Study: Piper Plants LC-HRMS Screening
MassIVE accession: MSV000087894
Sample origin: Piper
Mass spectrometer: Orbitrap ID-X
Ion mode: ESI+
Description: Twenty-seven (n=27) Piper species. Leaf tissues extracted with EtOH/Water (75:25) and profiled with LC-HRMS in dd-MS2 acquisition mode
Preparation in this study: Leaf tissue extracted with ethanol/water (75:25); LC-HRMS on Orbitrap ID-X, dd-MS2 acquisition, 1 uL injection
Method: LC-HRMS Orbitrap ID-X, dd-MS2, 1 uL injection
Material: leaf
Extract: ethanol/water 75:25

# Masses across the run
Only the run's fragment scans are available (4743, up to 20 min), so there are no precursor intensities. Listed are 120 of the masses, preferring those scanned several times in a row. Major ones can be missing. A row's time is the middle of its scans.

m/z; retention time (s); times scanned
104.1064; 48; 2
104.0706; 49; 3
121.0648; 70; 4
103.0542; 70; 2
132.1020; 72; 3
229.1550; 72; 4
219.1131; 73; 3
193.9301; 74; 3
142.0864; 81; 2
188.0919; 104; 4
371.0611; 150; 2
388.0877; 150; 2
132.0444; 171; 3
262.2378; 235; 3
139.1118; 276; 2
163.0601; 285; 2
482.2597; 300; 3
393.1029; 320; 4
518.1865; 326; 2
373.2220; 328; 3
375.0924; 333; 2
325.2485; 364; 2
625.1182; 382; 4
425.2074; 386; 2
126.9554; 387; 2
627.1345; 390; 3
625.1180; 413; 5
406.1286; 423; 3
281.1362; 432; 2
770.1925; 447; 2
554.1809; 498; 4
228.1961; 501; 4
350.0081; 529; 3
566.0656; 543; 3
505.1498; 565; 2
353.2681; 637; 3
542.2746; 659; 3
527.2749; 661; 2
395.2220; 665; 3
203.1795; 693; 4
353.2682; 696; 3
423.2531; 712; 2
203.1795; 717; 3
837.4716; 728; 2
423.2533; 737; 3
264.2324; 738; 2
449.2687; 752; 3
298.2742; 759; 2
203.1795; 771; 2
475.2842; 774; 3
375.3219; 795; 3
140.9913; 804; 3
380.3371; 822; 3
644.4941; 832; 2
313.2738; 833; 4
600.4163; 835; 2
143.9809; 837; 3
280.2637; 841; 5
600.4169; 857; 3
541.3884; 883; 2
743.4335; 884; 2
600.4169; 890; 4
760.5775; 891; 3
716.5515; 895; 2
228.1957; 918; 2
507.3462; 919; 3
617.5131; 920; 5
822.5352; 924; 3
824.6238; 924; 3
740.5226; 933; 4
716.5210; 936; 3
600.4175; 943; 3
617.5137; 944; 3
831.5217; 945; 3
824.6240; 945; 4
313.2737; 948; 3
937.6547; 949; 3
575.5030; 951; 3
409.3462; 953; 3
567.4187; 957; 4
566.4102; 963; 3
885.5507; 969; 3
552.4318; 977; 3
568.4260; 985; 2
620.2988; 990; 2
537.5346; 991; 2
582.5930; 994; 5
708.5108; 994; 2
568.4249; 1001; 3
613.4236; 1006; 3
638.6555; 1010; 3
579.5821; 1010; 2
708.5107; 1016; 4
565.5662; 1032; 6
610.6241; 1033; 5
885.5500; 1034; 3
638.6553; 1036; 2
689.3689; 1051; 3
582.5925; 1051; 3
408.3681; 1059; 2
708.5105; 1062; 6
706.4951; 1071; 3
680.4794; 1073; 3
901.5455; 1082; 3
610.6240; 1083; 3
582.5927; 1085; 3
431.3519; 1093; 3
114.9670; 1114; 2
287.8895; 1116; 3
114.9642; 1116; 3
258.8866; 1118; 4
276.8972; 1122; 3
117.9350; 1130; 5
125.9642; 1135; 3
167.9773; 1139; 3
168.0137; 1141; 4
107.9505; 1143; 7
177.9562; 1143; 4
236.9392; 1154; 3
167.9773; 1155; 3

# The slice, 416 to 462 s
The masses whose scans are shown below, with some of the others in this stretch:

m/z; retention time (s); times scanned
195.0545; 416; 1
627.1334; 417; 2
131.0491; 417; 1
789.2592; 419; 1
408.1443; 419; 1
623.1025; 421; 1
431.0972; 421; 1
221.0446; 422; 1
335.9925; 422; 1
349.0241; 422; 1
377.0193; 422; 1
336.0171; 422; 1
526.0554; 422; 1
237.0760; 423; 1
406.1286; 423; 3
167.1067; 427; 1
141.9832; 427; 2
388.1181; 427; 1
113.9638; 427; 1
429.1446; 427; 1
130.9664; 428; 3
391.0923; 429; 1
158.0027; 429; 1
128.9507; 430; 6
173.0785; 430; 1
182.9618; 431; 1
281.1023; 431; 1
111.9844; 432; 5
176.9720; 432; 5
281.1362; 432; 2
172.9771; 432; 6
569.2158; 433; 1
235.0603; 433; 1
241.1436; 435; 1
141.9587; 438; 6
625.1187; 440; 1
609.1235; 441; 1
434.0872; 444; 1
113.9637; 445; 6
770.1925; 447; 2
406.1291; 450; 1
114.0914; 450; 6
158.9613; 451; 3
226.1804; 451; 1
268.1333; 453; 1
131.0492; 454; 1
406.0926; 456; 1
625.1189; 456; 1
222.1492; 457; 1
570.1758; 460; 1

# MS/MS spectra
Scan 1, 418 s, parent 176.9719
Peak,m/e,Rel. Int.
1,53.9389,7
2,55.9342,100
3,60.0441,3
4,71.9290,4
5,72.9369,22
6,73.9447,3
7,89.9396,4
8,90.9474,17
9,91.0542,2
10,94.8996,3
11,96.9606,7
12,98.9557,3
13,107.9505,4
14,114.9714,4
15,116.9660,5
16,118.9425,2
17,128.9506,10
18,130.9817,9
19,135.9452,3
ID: Likely inorganic or metal-containing ion.

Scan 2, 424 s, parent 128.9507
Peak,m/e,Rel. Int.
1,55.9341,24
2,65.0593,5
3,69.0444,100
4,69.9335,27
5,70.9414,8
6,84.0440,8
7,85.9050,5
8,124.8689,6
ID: Ion formula probably C2H3Cl2O2+. This spectrum alone may not be enough to confirm it. Some main peaks are unassigned, so the spectrum may be mixed.

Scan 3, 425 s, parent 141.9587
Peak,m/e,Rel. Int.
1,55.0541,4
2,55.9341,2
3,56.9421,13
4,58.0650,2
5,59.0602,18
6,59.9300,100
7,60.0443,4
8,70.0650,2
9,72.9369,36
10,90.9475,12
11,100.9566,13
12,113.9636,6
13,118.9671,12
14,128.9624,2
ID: Likely inorganic or metal-containing ion.

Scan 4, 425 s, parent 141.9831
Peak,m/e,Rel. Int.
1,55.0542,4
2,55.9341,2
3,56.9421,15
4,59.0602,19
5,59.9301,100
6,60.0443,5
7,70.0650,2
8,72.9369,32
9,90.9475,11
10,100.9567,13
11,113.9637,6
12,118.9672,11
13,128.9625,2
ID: Likely inorganic or metal-containing ion.

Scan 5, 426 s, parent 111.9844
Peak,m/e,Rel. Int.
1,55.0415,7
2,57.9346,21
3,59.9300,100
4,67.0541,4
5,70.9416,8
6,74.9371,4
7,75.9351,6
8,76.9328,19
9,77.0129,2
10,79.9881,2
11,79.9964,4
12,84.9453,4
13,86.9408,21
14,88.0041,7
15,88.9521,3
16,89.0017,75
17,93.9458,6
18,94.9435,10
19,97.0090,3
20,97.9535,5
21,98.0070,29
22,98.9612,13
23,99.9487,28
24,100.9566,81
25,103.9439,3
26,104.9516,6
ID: Likely inorganic or metal-containing ion.

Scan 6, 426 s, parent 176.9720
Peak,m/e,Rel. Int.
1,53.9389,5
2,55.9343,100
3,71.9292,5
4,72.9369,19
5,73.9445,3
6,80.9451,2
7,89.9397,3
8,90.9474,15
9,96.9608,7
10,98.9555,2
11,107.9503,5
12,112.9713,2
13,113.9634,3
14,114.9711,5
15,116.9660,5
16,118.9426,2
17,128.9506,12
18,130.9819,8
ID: Likely inorganic or metal-containing ion.

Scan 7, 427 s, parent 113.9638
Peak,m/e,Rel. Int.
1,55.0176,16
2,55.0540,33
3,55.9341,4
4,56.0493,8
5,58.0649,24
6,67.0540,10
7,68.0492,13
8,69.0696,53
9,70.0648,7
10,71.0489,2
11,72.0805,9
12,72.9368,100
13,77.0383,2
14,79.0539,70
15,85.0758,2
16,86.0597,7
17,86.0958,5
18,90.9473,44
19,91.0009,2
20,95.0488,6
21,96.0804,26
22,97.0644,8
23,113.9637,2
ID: Probably not a sample metabolite as such: iron adduct ion, FeC2H4NO+. A better scan would help confirm this.

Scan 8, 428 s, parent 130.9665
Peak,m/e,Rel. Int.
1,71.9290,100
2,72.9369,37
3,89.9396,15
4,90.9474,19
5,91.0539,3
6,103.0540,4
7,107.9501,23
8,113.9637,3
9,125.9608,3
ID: Likely inorganic or metal-containing ion.

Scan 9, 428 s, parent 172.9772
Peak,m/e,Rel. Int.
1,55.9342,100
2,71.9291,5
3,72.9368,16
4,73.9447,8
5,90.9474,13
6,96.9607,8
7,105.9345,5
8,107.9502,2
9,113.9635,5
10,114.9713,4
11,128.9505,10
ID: Likely inorganic or metal-containing ion.

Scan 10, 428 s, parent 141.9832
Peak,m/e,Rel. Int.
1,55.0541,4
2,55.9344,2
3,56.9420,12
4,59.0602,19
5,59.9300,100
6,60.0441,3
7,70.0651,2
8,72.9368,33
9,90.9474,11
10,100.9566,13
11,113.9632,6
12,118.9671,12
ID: Likely inorganic or metal-containing ion.

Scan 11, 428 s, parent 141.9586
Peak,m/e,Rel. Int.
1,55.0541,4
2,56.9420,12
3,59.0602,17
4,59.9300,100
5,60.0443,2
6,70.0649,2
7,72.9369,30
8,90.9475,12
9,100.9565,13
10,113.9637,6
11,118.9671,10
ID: Likely inorganic or metal-containing ion.

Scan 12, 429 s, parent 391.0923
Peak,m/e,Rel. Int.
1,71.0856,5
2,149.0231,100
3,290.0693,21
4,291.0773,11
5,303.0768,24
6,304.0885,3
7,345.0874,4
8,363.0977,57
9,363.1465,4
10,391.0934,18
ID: Mass differences fit CO to 363.0977. Ranked ion formulas (unconfirmed): C21H15N2O6+ 0.89. If right, neutral C21H14N2O6, [M+H]+. Under C21H15N2O6+: peaks explained: 363.0977 C20H15N2O5+, 303.0768 C18H11N2O3+, 149.0231 C8H5O3+. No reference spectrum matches.

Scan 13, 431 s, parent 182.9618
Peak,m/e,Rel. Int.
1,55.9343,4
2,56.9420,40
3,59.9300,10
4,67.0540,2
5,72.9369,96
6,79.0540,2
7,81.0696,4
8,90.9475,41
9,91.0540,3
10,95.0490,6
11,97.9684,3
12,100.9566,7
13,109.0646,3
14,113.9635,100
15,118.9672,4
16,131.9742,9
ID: Likely inorganic or metal-containing ion.

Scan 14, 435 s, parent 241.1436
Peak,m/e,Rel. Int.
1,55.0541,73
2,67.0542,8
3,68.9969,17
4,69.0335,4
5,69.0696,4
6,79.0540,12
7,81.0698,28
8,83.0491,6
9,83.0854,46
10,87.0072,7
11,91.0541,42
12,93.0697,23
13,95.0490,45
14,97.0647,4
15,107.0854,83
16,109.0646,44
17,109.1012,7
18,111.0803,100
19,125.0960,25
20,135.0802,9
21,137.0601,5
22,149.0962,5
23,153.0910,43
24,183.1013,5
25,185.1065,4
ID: Ion C13H21O4+, likely [M+H]+ of C13H20O4; structure open.
Peaks:
- 55.0541 C4H7+
- 67.0542 C5H7+
- 68.9969 C3HO2+
- 69.0696 C5H9+
- 79.0540 C6H7+
- 81.0698 C6H9+
- 83.0491 C5H7O+
- 83.0854 C6H11+
- 87.0072 C3H3O3+
- 91.0541 C7H7+
- 93.0697 C7H9+
- 95.0490 C6H7O+
- 107.0854 C8H11+
- 109.0646 C7H9O+
- 109.1012 C8H13+
- 111.0803 C7H11O+
- 125.0960 C8H13O+
- 135.0802 C9H11O+
- 137.0601 C8H9O2+
- 149.0962 C10H13O+ loss of C3H8O3
- 153.0910 C9H13O2+ loss of C4H8O2
- 183.1013 C10H15O3+ loss of C3H6O

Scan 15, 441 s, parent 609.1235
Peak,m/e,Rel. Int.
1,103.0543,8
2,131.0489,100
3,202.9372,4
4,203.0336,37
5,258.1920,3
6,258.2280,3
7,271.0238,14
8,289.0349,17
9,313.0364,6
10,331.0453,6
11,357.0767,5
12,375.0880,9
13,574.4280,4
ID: Ion formula probably C30H25O14+.
Peaks:
- 103.0543 C8H7+
- 131.0489 C9H7O+
- 203.0336 C11H7O4+
- 289.0349 C14H9O7+
- 331.0453 C16H11O8+
Ranked candidates for C30H24O14 [M+H]+:
- O=C1OC2(CCC3(CC2)OC(=O)C(=CC=CC=Cc2c(O)coc2O)C(=O)O3)OC(=O)C1=CC=CC=CC1=C(O)COC1=O 0.11
- something else 0.89

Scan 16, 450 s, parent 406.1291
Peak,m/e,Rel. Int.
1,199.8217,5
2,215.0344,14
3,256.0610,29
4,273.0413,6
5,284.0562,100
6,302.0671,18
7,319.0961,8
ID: Ion formula probably C23H20NO6+.

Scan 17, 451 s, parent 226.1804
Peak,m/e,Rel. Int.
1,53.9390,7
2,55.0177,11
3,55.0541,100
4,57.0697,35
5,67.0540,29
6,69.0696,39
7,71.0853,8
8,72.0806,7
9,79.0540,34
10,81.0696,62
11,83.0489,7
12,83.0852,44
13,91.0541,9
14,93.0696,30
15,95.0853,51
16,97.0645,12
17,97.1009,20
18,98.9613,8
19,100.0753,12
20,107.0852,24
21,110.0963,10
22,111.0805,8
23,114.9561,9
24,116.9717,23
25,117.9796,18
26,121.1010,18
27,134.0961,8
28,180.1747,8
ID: The ion is C13H24NO2+.
Peaks:
- 55.0177 C3H3O+
- 55.0541 C4H7+
- 57.0697 C4H9+
- 67.0540 C5H7+
- 69.0696 C5H9+
- 71.0853 C5H11+
- 72.0806 C4H10N+
- 79.0540 C6H7+
- 81.0696 C6H9+
- 83.0489 C5H7O+
- 83.0852 C6H11+
- 91.0541 C7H7+
- 93.0696 C7H9+
- 95.0853 C7H11+
- 97.0645 C6H9O+
- 97.1009 C7H13+
- 100.0753 C5H10NO+
- 107.0852 C8H11+
- 110.0963 C7H12N+
- 111.0805 C7H11O+
- 121.1010 C9H13+
- 180.1747 C12H22N+ loss of CH2O2

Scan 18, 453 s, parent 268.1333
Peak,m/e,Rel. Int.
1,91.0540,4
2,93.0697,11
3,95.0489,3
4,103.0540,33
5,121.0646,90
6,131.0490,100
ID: The ion is C17H18NO2+.
Peaks:
- 91.0540 C7H7+
- 93.0697 C7H9+
- 103.0540 C8H7+
- 121.0646 C8H9O+
- 131.0490 C9H7O+

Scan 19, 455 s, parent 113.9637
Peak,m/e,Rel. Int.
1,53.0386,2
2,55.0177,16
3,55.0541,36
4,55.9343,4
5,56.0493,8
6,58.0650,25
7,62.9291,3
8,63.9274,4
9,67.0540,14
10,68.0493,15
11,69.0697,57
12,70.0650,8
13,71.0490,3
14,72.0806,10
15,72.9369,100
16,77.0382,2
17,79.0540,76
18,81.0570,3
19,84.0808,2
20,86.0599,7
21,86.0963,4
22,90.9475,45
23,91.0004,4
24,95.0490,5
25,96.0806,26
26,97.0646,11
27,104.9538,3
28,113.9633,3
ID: Probably not a sample metabolite as such: iron adduct ion, FeC2H4NO+. A better scan would help confirm this.

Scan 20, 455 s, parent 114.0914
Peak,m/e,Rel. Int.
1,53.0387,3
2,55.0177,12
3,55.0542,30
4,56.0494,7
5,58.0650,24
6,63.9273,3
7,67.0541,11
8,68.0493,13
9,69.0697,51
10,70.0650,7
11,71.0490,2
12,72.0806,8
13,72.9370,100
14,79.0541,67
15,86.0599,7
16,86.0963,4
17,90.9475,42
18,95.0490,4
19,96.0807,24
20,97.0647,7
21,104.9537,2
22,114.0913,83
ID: Ion C6H12NO+, likely [M+H]+ of C6H11NO; structure open.
Peaks:
- 55.0177 C3H3O+ loss of C3H9N
- 55.0542 C4H7+ loss of C2H5NO
- 56.0494 C3H6N+ loss of C3H6O
- 58.0650 C3H8N+ loss of C3H4O
- 67.0541 C5H7+ loss of CH5NO
- 68.0493 C4H6N+ loss of C2H6O
- 69.0697 C5H9+ loss of CH3NO
- 70.0650 C4H8N+ loss of C2H4O
- 72.0806 C4H10N+ loss of C2H2O
- 79.0541 C6H7+ loss of H2O + NH3
- 86.0599 C4H8NO+ loss of C2H4
- 86.0963 C5H12N+ loss of CO
- 96.0807 C6H10N+ loss of H2O
- 97.0647 C6H9O+ loss of NH3
- 114.0913 precursor
Ranked candidates:
- Caprolactam, OC1=NCCCCC1 as [M+H]+ 0.12
- Aminocaproic acid, NCCCCCC(=O)O as [M+H-H2O]+ 0.04
- Leucine, CC(C)CC(N)C(=O)O as [M+H-H2O]+ 0.04
- 3-iminohexan-2-one, CCCC(=N)C(C)=O as [M+H]+ 0.03
- something else 0.77

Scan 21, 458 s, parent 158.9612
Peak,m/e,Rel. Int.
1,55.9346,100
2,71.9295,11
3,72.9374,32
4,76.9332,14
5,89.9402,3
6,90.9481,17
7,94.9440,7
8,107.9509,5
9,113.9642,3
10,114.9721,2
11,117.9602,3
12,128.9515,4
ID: Likely inorganic or metal-containing ion.

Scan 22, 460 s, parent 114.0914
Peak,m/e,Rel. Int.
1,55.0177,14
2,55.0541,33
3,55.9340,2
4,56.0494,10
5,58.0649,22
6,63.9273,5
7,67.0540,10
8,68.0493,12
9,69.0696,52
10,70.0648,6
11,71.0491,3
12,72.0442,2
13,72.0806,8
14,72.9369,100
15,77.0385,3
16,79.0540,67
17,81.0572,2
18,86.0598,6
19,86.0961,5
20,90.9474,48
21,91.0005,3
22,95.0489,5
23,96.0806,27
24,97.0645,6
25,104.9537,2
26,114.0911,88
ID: Ion C6H12NO+, likely [M+H]+ of C6H11NO; structure open.
Peaks:
- 55.0177 C3H3O+ loss of C3H9N
- 55.0541 C4H7+ loss of C2H5NO
- 56.0494 C3H6N+ loss of C3H6O
- 58.0649 C3H8N+ loss of C3H4O
- 67.0540 C5H7+ loss of CH5NO
- 68.0493 C4H6N+ loss of C2H6O
- 69.0696 C5H9+ loss of CH3NO
- 70.0648 C4H8N+ loss of C2H4O
- 72.0806 C4H10N+ loss of C2H2O
- 79.0540 C6H7+ loss of H2O + NH3
- 86.0598 C4H8NO+ loss of C2H4
- 86.0961 C5H12N+ loss of CO
- 96.0806 C6H10N+ loss of H2O
- 97.0645 C6H9O+ loss of NH3
- 114.0911 precursor
Ranked candidates:
- Caprolactam, OC1=NCCCCC1 as [M+H]+ 0.12
- Aminocaproic acid, NCCCCCC(=O)O as [M+H-H2O]+ 0.04
- Leucine, CC(C)CC(N)C(=O)O as [M+H-H2O]+ 0.04
- 3-iminohexan-2-one, CCCC(=N)C(C)=O as [M+H]+ 0.03
- something else 0.77

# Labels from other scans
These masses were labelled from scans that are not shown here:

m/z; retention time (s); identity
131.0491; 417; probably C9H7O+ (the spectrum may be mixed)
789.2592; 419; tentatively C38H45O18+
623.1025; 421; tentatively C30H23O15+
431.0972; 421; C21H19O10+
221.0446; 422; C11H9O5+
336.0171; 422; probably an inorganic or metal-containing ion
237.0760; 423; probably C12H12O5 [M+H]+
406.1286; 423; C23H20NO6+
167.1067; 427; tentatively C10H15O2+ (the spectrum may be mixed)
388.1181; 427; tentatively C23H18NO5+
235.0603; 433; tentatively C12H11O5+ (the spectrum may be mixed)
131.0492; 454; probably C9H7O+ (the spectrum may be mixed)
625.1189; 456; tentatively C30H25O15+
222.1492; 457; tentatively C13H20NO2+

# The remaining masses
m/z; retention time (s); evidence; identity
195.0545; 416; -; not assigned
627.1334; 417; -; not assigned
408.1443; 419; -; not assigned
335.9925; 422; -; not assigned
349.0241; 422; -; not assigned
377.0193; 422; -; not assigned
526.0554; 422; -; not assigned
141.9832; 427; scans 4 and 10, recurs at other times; probably an inorganic or metal-containing ion (perhaps background, or a peak's tail)
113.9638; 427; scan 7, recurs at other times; probably an iron adduct ion (perhaps background, or a peak's tail)
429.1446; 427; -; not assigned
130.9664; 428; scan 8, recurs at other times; probably an inorganic or metal-containing ion (perhaps background, or a peak's tail)
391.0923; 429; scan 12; not assigned
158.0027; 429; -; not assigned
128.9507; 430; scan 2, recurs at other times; tentatively C2H3Cl2O2+ (the spectrum may be mixed) (perhaps background, or a peak's tail)
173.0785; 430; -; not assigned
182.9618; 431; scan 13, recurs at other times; probably an inorganic or metal-containing ion (perhaps background, or a peak's tail)
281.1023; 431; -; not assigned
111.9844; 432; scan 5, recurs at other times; probably an inorganic or metal-containing ion (perhaps background, or a peak's tail)
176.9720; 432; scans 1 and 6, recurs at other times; probably an inorganic or metal-containing ion (perhaps background, or a peak's tail)
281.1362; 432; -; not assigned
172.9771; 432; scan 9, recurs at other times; probably an inorganic or metal-containing ion (perhaps background, or a peak's tail)
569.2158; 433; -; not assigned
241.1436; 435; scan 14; probably C13H20O4 [M+H]+
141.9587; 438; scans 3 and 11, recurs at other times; probably an inorganic or metal-containing ion (perhaps background, or a peak's tail)
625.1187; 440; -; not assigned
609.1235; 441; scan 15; tentatively C30H25O14+
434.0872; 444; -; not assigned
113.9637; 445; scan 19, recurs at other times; probably an iron adduct ion (perhaps background, or a peak's tail)
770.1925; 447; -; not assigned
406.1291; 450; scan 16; tentatively C23H20NO6+
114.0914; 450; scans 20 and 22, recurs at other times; probably C6H11NO [M+H]+ (perhaps background, or a peak's tail)
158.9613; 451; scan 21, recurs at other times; probably an inorganic or metal-containing ion (perhaps background, or a peak's tail)
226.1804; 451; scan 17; C13H24NO2+
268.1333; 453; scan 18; C17H18NO2+
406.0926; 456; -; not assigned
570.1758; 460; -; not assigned